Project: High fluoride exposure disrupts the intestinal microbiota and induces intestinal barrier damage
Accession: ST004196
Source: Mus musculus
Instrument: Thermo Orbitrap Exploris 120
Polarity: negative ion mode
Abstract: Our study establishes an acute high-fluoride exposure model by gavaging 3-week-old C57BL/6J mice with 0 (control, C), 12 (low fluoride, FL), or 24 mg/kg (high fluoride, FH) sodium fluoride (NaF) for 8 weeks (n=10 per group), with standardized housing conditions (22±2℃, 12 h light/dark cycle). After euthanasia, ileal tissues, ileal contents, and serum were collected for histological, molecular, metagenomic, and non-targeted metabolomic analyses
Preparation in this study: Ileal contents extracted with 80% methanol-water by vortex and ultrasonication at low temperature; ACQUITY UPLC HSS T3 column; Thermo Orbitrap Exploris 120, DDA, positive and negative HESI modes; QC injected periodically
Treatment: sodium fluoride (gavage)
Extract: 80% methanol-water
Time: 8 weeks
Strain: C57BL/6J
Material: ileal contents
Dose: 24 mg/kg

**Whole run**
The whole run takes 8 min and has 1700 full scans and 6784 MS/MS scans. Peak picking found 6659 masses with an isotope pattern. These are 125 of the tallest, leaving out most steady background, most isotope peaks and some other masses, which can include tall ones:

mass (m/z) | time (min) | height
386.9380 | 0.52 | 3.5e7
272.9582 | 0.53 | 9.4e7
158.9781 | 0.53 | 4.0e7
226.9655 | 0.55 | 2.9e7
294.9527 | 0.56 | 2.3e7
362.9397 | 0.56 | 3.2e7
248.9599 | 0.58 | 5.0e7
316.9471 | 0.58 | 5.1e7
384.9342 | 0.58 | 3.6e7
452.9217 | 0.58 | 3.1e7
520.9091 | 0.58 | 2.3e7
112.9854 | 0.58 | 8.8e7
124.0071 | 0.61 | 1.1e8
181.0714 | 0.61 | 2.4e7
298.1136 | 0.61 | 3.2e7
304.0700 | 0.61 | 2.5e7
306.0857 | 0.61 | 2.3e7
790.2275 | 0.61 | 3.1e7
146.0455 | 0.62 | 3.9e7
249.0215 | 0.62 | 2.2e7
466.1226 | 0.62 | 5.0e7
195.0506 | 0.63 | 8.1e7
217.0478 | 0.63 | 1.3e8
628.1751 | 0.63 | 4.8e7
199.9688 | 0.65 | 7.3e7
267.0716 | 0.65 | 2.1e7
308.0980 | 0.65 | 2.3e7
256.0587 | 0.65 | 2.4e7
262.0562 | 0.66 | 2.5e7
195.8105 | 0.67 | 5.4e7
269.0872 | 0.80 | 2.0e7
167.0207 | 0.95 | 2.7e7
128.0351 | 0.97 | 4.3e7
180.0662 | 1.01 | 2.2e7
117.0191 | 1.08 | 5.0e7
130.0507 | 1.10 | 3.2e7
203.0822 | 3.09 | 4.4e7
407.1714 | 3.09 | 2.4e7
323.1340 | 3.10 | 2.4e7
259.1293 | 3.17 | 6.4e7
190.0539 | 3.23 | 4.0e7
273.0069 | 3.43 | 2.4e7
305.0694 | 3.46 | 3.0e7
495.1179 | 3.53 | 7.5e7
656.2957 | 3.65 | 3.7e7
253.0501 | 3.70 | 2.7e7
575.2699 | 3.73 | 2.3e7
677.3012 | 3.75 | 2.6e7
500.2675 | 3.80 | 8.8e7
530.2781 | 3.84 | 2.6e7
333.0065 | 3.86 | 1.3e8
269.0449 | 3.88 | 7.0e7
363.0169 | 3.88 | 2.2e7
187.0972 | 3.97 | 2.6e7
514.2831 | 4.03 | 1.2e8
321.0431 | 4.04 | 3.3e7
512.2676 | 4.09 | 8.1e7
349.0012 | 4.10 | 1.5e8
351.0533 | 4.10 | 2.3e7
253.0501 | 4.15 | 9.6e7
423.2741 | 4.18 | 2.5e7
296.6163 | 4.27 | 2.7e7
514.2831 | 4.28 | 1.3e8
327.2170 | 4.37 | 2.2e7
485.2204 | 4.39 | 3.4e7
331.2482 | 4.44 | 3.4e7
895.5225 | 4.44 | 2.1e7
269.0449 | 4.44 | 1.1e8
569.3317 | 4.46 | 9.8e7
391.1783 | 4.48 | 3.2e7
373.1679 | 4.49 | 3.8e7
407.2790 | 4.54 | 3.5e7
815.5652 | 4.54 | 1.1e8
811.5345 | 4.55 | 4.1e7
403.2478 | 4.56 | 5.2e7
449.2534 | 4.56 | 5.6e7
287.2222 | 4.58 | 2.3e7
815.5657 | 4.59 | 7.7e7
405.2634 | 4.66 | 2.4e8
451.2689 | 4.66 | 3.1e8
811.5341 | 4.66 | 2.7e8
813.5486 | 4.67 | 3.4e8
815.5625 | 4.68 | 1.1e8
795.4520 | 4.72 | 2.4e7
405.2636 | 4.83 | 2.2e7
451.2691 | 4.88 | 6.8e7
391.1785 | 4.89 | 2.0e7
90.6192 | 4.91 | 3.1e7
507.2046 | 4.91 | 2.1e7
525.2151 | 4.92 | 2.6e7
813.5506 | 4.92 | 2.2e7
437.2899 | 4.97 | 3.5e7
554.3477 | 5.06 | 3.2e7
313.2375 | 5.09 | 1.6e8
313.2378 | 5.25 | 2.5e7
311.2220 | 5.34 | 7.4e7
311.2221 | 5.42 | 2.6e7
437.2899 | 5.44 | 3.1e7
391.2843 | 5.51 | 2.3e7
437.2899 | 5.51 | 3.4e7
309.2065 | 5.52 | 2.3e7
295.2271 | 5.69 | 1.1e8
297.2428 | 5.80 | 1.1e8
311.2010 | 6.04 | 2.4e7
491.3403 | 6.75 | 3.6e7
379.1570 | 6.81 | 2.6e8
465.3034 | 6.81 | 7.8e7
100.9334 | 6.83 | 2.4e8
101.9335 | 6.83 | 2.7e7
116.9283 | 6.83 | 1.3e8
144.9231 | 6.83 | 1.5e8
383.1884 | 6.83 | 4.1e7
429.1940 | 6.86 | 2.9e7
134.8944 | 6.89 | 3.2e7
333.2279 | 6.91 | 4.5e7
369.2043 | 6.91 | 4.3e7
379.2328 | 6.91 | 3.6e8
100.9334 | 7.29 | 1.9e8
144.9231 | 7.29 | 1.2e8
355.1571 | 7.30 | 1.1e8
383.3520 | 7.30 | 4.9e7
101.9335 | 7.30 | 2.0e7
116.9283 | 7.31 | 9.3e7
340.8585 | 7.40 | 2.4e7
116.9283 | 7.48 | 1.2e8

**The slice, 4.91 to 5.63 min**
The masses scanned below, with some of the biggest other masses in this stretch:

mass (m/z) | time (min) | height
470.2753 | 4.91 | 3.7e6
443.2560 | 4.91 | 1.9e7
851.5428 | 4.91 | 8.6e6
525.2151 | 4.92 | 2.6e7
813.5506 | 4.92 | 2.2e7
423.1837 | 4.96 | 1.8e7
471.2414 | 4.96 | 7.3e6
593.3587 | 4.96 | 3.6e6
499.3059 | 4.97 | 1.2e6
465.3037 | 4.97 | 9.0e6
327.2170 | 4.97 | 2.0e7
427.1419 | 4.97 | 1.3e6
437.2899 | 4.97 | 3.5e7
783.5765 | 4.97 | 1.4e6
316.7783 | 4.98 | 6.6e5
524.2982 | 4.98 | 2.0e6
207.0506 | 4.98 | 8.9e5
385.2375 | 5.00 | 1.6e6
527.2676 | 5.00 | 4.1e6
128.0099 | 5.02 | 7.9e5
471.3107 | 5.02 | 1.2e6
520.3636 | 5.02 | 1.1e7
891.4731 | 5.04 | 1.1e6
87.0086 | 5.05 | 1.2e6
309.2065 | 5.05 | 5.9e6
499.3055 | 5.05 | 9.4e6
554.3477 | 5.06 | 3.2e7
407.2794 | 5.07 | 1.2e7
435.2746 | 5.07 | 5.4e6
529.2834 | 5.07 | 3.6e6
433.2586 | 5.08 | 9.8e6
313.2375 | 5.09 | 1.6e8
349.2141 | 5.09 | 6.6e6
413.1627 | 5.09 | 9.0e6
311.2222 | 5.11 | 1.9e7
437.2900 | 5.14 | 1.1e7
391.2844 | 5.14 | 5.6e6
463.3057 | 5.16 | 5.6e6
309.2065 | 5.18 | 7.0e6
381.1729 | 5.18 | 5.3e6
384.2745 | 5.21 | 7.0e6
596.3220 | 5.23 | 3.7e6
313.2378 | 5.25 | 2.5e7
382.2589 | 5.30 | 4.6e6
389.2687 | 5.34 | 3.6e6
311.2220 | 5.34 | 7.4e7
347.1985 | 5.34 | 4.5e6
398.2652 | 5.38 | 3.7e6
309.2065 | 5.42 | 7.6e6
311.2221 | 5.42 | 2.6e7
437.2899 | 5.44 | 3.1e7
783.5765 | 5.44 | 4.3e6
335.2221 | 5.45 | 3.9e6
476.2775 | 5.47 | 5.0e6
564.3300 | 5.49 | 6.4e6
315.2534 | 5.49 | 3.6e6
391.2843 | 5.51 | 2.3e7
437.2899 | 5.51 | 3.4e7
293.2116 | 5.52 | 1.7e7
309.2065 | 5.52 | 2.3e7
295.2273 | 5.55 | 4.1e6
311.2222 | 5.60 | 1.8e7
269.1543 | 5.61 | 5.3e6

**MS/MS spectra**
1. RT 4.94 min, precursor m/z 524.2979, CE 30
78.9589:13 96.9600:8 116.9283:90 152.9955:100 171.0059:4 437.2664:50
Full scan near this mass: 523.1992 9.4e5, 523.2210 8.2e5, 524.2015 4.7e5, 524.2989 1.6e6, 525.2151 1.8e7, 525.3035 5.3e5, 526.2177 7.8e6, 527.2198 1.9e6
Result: A weak lead: LPS 18:0, C24H48NO9P, [M-H]-. (p = 0.62).
Peak formulas, by exact mass:
78.9589 O3P-
152.9955 C3H6O5P-
171.0059 C3H8O6P-
437.2664 C21H42O7P- loss of C3H5NO2

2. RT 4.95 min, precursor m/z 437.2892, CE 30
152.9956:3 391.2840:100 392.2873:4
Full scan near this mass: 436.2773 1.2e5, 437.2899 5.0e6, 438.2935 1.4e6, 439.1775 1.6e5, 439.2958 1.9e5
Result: Composition C25H41O6-; not identified further. (p = 1.00). Class: Steroids and steroid derivatives.
Peak formulas, by exact mass:
391.2840 C24H39O4- loss of CH2O2

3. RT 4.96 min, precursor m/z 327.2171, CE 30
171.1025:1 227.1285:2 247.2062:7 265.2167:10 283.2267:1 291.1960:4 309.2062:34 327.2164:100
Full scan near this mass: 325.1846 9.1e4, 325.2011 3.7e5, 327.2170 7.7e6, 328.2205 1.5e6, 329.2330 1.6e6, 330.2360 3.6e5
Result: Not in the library, but it fragments like 4-Oxododecanedioic acid (O=C(O)CCCCCCCC(=O)CCC(=O)O) offset by +84.0939 = +C6H12. So [M-H]- of C18H32O5. Most simply C6H12 more (longer chain), position undetermined. The link is tentative.
Peak formulas, by exact mass:
247.2062 C17H27O- loss of CH4O4
265.2167 C17H29O2- loss of CH2O3
283.2267 C17H31O3- loss of CO2
291.1960 C18H27O3- loss of 2 H2O
309.2062 C18H29O4- loss of H2O
327.2164 C18H31O5- precursor

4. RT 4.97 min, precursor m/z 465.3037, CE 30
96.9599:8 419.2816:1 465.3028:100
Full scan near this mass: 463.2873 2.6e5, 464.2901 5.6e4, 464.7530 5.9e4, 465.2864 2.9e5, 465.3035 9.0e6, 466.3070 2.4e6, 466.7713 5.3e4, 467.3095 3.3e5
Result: [M-H]- of C27H46O4S; probably cholesterol sulfate, CC(C)CCCC(C)C1CCC2C3CC=C4CC(OS(=O)(=O)O)CCC4(C)C3CCC12C or a near isomer. (p = 0.75). Class: Steroids and steroid derivatives. This scan alone may not settle the call.
Possible structures for C27H46O4S [M-H]- (probability):
cholesterol sulfate, CC(C)CCCC(C)C1CCC2C3CC=C4CC(OS(=O)(=O)O)CCC4(C)C3CCC12C, p=0.45
CC(CCC(C)(C)C)C1CCC2C3CC=C4CC(OS(=O)(=O)O)CCC4(C)C3CCC12C, p=0.10
CC(C)CCCC(C)C1CC2C3CC=C4CC(OS(=O)(=O)O)CCC4(C)C3CCC2(C)C1, p=0.03
not listed, p=0.42
Peak formulas, by exact mass:
96.9599 HO4S-
465.3028 C27H45O4S- precursor

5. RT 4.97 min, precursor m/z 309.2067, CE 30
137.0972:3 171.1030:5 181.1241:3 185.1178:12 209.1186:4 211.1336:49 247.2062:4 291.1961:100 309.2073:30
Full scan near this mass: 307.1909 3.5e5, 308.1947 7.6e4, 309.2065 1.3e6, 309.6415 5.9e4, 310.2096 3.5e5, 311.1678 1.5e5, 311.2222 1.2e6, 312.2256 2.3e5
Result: Composition C18H29O4-; not identified further. (p = 1.00). Class: Fatty Acyls.
Peak formulas, by exact mass:
171.1030 C9H15O3-
185.1178 C10H17O3-
211.1336 C12H19O3- loss of C6H10O
247.2062 C17H27O- loss of CH2O3
291.1961 C18H27O3- loss of H2O
309.2073 C18H29O4- precursor

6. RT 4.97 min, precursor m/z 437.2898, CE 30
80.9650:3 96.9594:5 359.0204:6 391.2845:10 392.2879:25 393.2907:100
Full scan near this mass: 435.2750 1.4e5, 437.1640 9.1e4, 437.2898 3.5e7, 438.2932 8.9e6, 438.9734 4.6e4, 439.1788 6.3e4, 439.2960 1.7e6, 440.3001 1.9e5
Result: Tentative composition C25H41O6-. Much of the strong signal is not assigned to this ion.

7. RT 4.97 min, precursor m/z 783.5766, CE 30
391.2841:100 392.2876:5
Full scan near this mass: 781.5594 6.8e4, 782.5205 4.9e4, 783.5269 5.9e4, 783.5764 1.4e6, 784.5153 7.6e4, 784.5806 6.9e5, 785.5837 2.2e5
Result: Composition C48H79O8-; not identified further. (p = 0.98). Class: Steroids and steroid derivatives.
Peak formulas, by exact mass:
391.2841 C24H39O4-

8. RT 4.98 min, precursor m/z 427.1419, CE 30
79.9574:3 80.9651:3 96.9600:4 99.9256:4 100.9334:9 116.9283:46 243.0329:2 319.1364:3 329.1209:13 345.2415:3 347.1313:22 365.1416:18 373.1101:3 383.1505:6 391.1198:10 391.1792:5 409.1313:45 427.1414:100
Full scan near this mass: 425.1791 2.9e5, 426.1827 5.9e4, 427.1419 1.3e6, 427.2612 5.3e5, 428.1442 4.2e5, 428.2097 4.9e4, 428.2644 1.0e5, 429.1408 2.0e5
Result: Precursor loses H2O to 409.1313, 2 H2O to 391.1198.

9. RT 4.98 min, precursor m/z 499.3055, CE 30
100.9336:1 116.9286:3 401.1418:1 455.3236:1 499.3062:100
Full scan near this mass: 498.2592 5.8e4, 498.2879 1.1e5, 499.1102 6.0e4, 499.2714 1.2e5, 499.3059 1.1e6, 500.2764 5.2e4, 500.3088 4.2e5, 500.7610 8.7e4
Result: Composition C30H43O6-; not identified further. This scan alone may not settle the call.

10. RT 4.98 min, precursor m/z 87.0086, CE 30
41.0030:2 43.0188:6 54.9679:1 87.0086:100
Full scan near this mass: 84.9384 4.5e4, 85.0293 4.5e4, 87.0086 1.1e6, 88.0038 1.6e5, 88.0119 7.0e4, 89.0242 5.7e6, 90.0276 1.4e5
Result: Composition C3H3O3-; not identified further. (p = 1.00).
Peak formulas, by exact mass:
41.0030 C2HO- loss of CH2O2
43.0188 C2H3O- loss of CO2
87.0086 C3H3O3- precursor

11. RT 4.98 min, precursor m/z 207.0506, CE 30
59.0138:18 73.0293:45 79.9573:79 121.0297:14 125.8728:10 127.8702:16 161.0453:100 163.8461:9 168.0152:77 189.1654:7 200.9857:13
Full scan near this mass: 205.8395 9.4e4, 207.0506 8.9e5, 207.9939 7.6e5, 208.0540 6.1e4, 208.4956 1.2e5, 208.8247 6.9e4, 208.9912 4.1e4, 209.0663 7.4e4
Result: Composition C7H11O7-; not identified further.

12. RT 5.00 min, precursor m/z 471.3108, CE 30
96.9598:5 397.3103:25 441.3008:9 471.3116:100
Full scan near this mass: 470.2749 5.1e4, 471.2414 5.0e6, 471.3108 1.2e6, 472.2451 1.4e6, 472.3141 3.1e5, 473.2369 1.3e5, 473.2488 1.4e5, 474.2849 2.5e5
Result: Composition C29H43O5-; not identified further. (p = 0.99).
Peak formulas, by exact mass:
397.3103 C27H41O2- loss of C2H2O3
441.3008 C28H41O4- loss of CH2O
471.3116 C29H43O5- precursor

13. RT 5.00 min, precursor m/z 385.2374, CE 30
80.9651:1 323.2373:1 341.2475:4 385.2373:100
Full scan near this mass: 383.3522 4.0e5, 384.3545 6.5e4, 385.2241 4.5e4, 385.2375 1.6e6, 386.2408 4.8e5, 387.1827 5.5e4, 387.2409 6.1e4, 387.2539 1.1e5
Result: Likely formula C24H34O4 ([M-H]-, ion C24H33O4-). (p = 0.89).
Possible structures for C24H34O4 [M-H]- (probability):
12alpha-hydroxy-3-oxochola-4,6-dien-24-oate, CC(CCC(=O)O)C1CCC2C3C=CC4=CC(=O)CCC4(C)C3CC(O)C12C, p=0.28
CC1=CCCC2C1CCC(C)C2(C)CCC1=CCC(C2=CC(=O)OC2O)OC1, p=0.07
not listed, p=0.65
Peak formulas, by exact mass:
323.2373 C23H31O- loss of CH2O3
341.2475 C23H33O2- loss of CO2
385.2373 C24H33O4- precursor

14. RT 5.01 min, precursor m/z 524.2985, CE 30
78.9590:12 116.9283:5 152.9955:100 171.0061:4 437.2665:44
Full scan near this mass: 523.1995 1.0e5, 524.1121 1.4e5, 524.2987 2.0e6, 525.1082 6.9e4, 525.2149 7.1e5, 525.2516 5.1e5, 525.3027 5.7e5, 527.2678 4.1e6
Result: [M-H]- of LPS 18:0, C24H48NO9P; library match, given at the level the spectrum supports. (lysophosphatidylserine).
Peak formulas, by exact mass:
78.9590 O3P-
152.9955 C3H6O5P-
171.0061 C3H8O6P-
437.2665 C21H42O7P- loss of C3H5NO2

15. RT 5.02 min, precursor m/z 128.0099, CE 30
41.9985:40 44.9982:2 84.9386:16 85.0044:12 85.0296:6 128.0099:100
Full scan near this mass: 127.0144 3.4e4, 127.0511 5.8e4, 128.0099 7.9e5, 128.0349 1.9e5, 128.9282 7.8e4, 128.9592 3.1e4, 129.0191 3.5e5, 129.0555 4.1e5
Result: Composition C3H2N3O3-; not identified further. (p = 1.00).
Peak formulas, by exact mass:
41.9985 CNO- loss of C2H2N2O2
44.9982 CHO2- loss of C2HN3O
85.0044 C2HN2O2- loss of HNCO
128.0099 C3H2N3O3- precursor

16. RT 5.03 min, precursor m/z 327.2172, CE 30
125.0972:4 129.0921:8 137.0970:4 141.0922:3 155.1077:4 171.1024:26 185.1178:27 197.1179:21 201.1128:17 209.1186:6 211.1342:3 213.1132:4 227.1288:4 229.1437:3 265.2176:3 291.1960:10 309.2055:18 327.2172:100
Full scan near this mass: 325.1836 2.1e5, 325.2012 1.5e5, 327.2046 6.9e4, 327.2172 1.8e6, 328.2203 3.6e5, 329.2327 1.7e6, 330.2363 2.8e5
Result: Likely formula C18H32O5 ([M-H]-, ion C18H31O5-). (p = 0.97).
Peak formulas, by exact mass:
125.0972 C8H13O-
129.0921 C7H13O2-
137.0970 C9H13O-
141.0922 C8H13O2-
155.1077 C9H15O2-
171.1024 C9H15O3-
185.1178 C10H17O3-
197.1179 C11H17O3-
201.1128 C10H17O4-
209.1186 C12H17O3-
211.1342 C12H19O3-
213.1132 C11H17O4-
227.1288 C12H19O4-
229.1437 C12H21O4- loss of C6H10O
265.2176 C17H29O2- loss of CH2O3
291.1960 C18H27O3- loss of 2 H2O
309.2055 C18H29O4- loss of H2O
327.2172 C18H31O5- precursor

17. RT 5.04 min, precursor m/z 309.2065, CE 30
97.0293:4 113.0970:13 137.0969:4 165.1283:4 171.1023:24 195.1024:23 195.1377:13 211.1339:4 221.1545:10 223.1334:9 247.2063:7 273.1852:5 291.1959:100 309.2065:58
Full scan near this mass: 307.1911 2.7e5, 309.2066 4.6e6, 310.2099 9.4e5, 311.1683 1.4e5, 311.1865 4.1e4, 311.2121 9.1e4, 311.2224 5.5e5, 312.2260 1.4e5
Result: Composition C18H29O4-; not identified further. (p = 1.00).
Peak formulas, by exact mass:
113.0970 C7H13O-
171.1023 C9H15O3-
195.1024 C11H15O3-
195.1377 C12H19O2-
221.1545 C14H21O2- loss of C4H8O2
223.1334 C13H19O3- loss of C5H10O
247.2063 C17H27O- loss of CH2O3
273.1852 C18H25O2- loss of 2 H2O
291.1959 C18H27O3- loss of H2O
309.2065 C18H29O4- precursor

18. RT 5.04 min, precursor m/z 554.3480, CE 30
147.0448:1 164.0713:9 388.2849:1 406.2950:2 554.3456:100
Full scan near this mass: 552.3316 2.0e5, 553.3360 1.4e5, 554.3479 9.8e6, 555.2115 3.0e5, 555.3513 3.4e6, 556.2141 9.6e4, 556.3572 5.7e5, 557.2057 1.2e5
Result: [M-H]- of C33H49NO6; probably Phe-CA, CC(CCC(=O)NC(Cc1ccccc1)C(=O)O)C1CCC2C3C(O)CC4CC(O)CCC4(C)C3CC(O)C12C or a near isomer. (p = 0.87). Class: Steroids and steroid derivatives.
Possible structures for C33H49NO6 [M-H]- (probability):
Phe-CA, CC(CCC(=O)NC(Cc1ccccc1)C(=O)O)C1CCC2C3C(O)CC4CC(O)CCC4(C)C3CC(O)C12C, p=0.14
not listed, p=0.86
Peak formulas, by exact mass:
147.0448 C9H7O2-
164.0713 C9H10NO2-
388.2849 C24H38NO3-
406.2950 C24H40NO4-
554.3456 C33H48NO6- precursor

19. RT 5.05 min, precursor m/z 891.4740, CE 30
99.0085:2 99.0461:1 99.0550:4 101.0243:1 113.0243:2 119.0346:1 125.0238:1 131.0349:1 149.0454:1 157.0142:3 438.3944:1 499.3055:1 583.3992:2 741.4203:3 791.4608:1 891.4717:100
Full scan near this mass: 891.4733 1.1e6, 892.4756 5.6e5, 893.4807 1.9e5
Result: Tentative composition C47H71O16-. (p = 0.59).
Possible structures for C47H72O16 [M-H]- (probability):
Soyasaponin gamma-A, CC1=C(O)C(=O)CC(OC2CC(C)(C)CC3C4=CCC5C6(C)CCC(OC7OC(C(=O)O)C(O)C(O)C7OC7OCC(O)C(O)C7O)C(C)(CO)C6CCC5(C)C4(C)CCC23C)O1, p=0.16
not listed, p=0.84
Peak formulas, by exact mass:
99.0085 C4H3O3-
101.0243 C4H5O3-
113.0243 C5H5O3-
119.0346 C4H7O4-
125.0238 C6H5O3-
131.0349 C5H7O4-
149.0454 C5H9O5-
157.0142 C6H5O5-
499.3055 C30H43O6-
583.3992 C36H55O6-
741.4203 C42H61O11-
891.4717 C47H71O16- precursor

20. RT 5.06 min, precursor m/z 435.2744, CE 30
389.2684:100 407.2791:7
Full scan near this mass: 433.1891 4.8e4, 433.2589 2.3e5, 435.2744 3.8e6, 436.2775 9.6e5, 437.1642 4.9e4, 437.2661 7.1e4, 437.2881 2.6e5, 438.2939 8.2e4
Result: Composition C25H39O6-; not identified further. (p = 1.00). Class: Steroids and steroid derivatives.
Peak formulas, by exact mass:
389.2684 C24H37O4- loss of CH2O2
407.2791 C24H39O5- loss of CO

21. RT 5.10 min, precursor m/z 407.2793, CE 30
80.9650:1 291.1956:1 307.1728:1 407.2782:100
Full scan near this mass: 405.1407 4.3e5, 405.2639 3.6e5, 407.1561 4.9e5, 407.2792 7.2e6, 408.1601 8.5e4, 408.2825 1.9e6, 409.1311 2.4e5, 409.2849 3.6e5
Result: Tentative composition C24H39O5-. Possibly formed in the source.

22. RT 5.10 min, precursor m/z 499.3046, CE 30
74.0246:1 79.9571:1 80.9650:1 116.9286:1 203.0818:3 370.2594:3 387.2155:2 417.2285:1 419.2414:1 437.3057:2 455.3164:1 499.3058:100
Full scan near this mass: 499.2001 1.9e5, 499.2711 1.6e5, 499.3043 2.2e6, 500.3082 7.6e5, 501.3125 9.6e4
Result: Composition C30H43O6-; not identified further. This scan alone may not settle the call.

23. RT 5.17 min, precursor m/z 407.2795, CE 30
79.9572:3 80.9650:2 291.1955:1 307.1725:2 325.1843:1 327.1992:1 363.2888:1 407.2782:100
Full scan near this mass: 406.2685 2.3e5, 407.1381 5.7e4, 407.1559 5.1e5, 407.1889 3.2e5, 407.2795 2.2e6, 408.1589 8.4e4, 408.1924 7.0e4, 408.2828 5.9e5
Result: Tentative composition C24H39O5-. This scan alone may not settle the call.

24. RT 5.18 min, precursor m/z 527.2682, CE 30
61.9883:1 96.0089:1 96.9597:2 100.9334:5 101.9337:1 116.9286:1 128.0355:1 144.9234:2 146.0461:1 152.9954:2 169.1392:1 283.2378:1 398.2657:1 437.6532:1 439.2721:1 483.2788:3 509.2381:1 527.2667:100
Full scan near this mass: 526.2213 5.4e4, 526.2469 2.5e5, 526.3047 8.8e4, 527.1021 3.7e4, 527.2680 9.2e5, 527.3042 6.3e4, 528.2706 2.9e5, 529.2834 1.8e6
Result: Precursor loses CO2 to 483.2788. By mass alone: 146.0461 C5H8NO4-, 128.0355 C5H6NO3-, 96.0089 C4H2NO2-.

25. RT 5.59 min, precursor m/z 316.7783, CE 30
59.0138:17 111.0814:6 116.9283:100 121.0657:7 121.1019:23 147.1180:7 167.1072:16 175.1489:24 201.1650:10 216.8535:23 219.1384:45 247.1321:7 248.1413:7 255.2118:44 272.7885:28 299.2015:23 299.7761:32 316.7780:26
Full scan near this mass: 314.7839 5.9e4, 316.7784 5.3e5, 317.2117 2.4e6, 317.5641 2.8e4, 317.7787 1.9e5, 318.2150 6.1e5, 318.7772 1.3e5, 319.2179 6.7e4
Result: Reads as inorganic or metal-containing ion. This scan alone may not settle the call. (p = 0.78) The spectrum may be mixed.

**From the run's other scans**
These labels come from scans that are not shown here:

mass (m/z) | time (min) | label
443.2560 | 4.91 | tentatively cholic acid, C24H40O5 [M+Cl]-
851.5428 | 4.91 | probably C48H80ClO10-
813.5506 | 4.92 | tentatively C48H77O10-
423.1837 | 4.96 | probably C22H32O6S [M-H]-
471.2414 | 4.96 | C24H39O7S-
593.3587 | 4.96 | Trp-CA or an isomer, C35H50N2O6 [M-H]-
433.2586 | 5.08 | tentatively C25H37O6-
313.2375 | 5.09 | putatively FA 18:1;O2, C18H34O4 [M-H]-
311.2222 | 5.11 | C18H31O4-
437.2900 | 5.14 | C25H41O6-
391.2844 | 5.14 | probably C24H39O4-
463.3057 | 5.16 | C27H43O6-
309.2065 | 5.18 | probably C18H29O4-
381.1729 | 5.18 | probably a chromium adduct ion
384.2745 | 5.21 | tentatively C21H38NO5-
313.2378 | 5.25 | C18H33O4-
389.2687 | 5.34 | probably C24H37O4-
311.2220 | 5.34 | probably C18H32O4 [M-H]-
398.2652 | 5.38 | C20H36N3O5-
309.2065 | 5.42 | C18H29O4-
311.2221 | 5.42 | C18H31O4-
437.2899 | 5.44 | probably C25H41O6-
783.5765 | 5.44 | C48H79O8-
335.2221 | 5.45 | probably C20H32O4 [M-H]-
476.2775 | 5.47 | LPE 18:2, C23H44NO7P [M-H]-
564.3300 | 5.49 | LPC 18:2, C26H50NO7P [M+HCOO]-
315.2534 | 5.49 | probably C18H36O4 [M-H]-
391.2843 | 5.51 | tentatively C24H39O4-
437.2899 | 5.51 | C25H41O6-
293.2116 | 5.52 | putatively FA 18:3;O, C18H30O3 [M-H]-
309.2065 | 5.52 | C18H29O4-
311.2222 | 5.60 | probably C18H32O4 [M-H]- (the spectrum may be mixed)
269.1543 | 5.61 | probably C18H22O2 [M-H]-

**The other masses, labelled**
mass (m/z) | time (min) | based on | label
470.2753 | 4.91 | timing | probably [M+NO3]- of the molecule that gives 443.2560 (tentatively cholic acid)
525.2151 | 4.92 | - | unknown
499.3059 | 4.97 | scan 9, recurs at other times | probably C30H43O6- (perhaps background, or a peak's tail)
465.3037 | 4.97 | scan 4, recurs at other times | likely cholesterol sulfate or an isomer, C27H46O4S [M-H]- (perhaps background, or a peak's tail)
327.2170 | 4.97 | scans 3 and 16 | probably C18H32O5 [M-H]-
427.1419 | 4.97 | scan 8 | unknown
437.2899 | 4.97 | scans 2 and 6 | C25H41O6-
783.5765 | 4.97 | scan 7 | C48H79O8-
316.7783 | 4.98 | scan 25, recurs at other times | probably an inorganic or metal-containing ion (perhaps background, or a peak's tail)
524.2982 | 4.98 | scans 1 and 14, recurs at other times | putatively LPS 18:0, C24H48NO9P [M-H]- (perhaps background, or a peak's tail)
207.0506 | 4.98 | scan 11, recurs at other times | probably C7H11O7- (perhaps background, or a peak's tail)
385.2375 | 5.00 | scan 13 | probably C24H34O4 [M-H]-
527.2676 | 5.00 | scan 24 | unknown
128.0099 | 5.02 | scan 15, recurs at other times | C3H2N3O3- (perhaps background, or a peak's tail)
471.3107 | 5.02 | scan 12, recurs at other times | C29H43O5- (perhaps background, or a peak's tail)
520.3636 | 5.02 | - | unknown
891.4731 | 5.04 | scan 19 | tentatively C47H71O16-
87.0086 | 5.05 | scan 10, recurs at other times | C3H3O3- (perhaps background, or a peak's tail)
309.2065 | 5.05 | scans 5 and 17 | C18H29O4-
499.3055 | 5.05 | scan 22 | probably C30H43O6-
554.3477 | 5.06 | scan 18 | likely Phe-CA or an isomer, C33H49NO6 [M-H]-
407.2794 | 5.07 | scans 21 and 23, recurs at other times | tentatively C24H39O5- (perhaps background, or a peak's tail)
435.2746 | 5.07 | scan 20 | C25H39O6-
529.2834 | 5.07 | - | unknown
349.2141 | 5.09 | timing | probably [M+Cl]- of the molecule that gives 313.2375 (putatively FA 18:1;O2)
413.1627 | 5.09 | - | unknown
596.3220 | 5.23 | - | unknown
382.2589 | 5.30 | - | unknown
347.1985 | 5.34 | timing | probably [M+Cl]- of the molecule that gives 311.2220 (C18H32O4)
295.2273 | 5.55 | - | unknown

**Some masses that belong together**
- At 4.91 min, 2 masses probably come from one molecule, tentatively cholic acid (C24H40O5): 443.2560 [M+Cl]- and 470.2753 [M+NO3]-.
- At 5.09 min, 2 masses probably come from one molecule, putatively FA 18:1;O2 (C18H34O4): 313.2375 [M-H]- and 349.2141 [M+Cl]-.
- At 5.34 min, 2 masses probably come from one molecule, C18H32O4: 311.2220 [M-H]- and 347.1985 [M+Cl]-.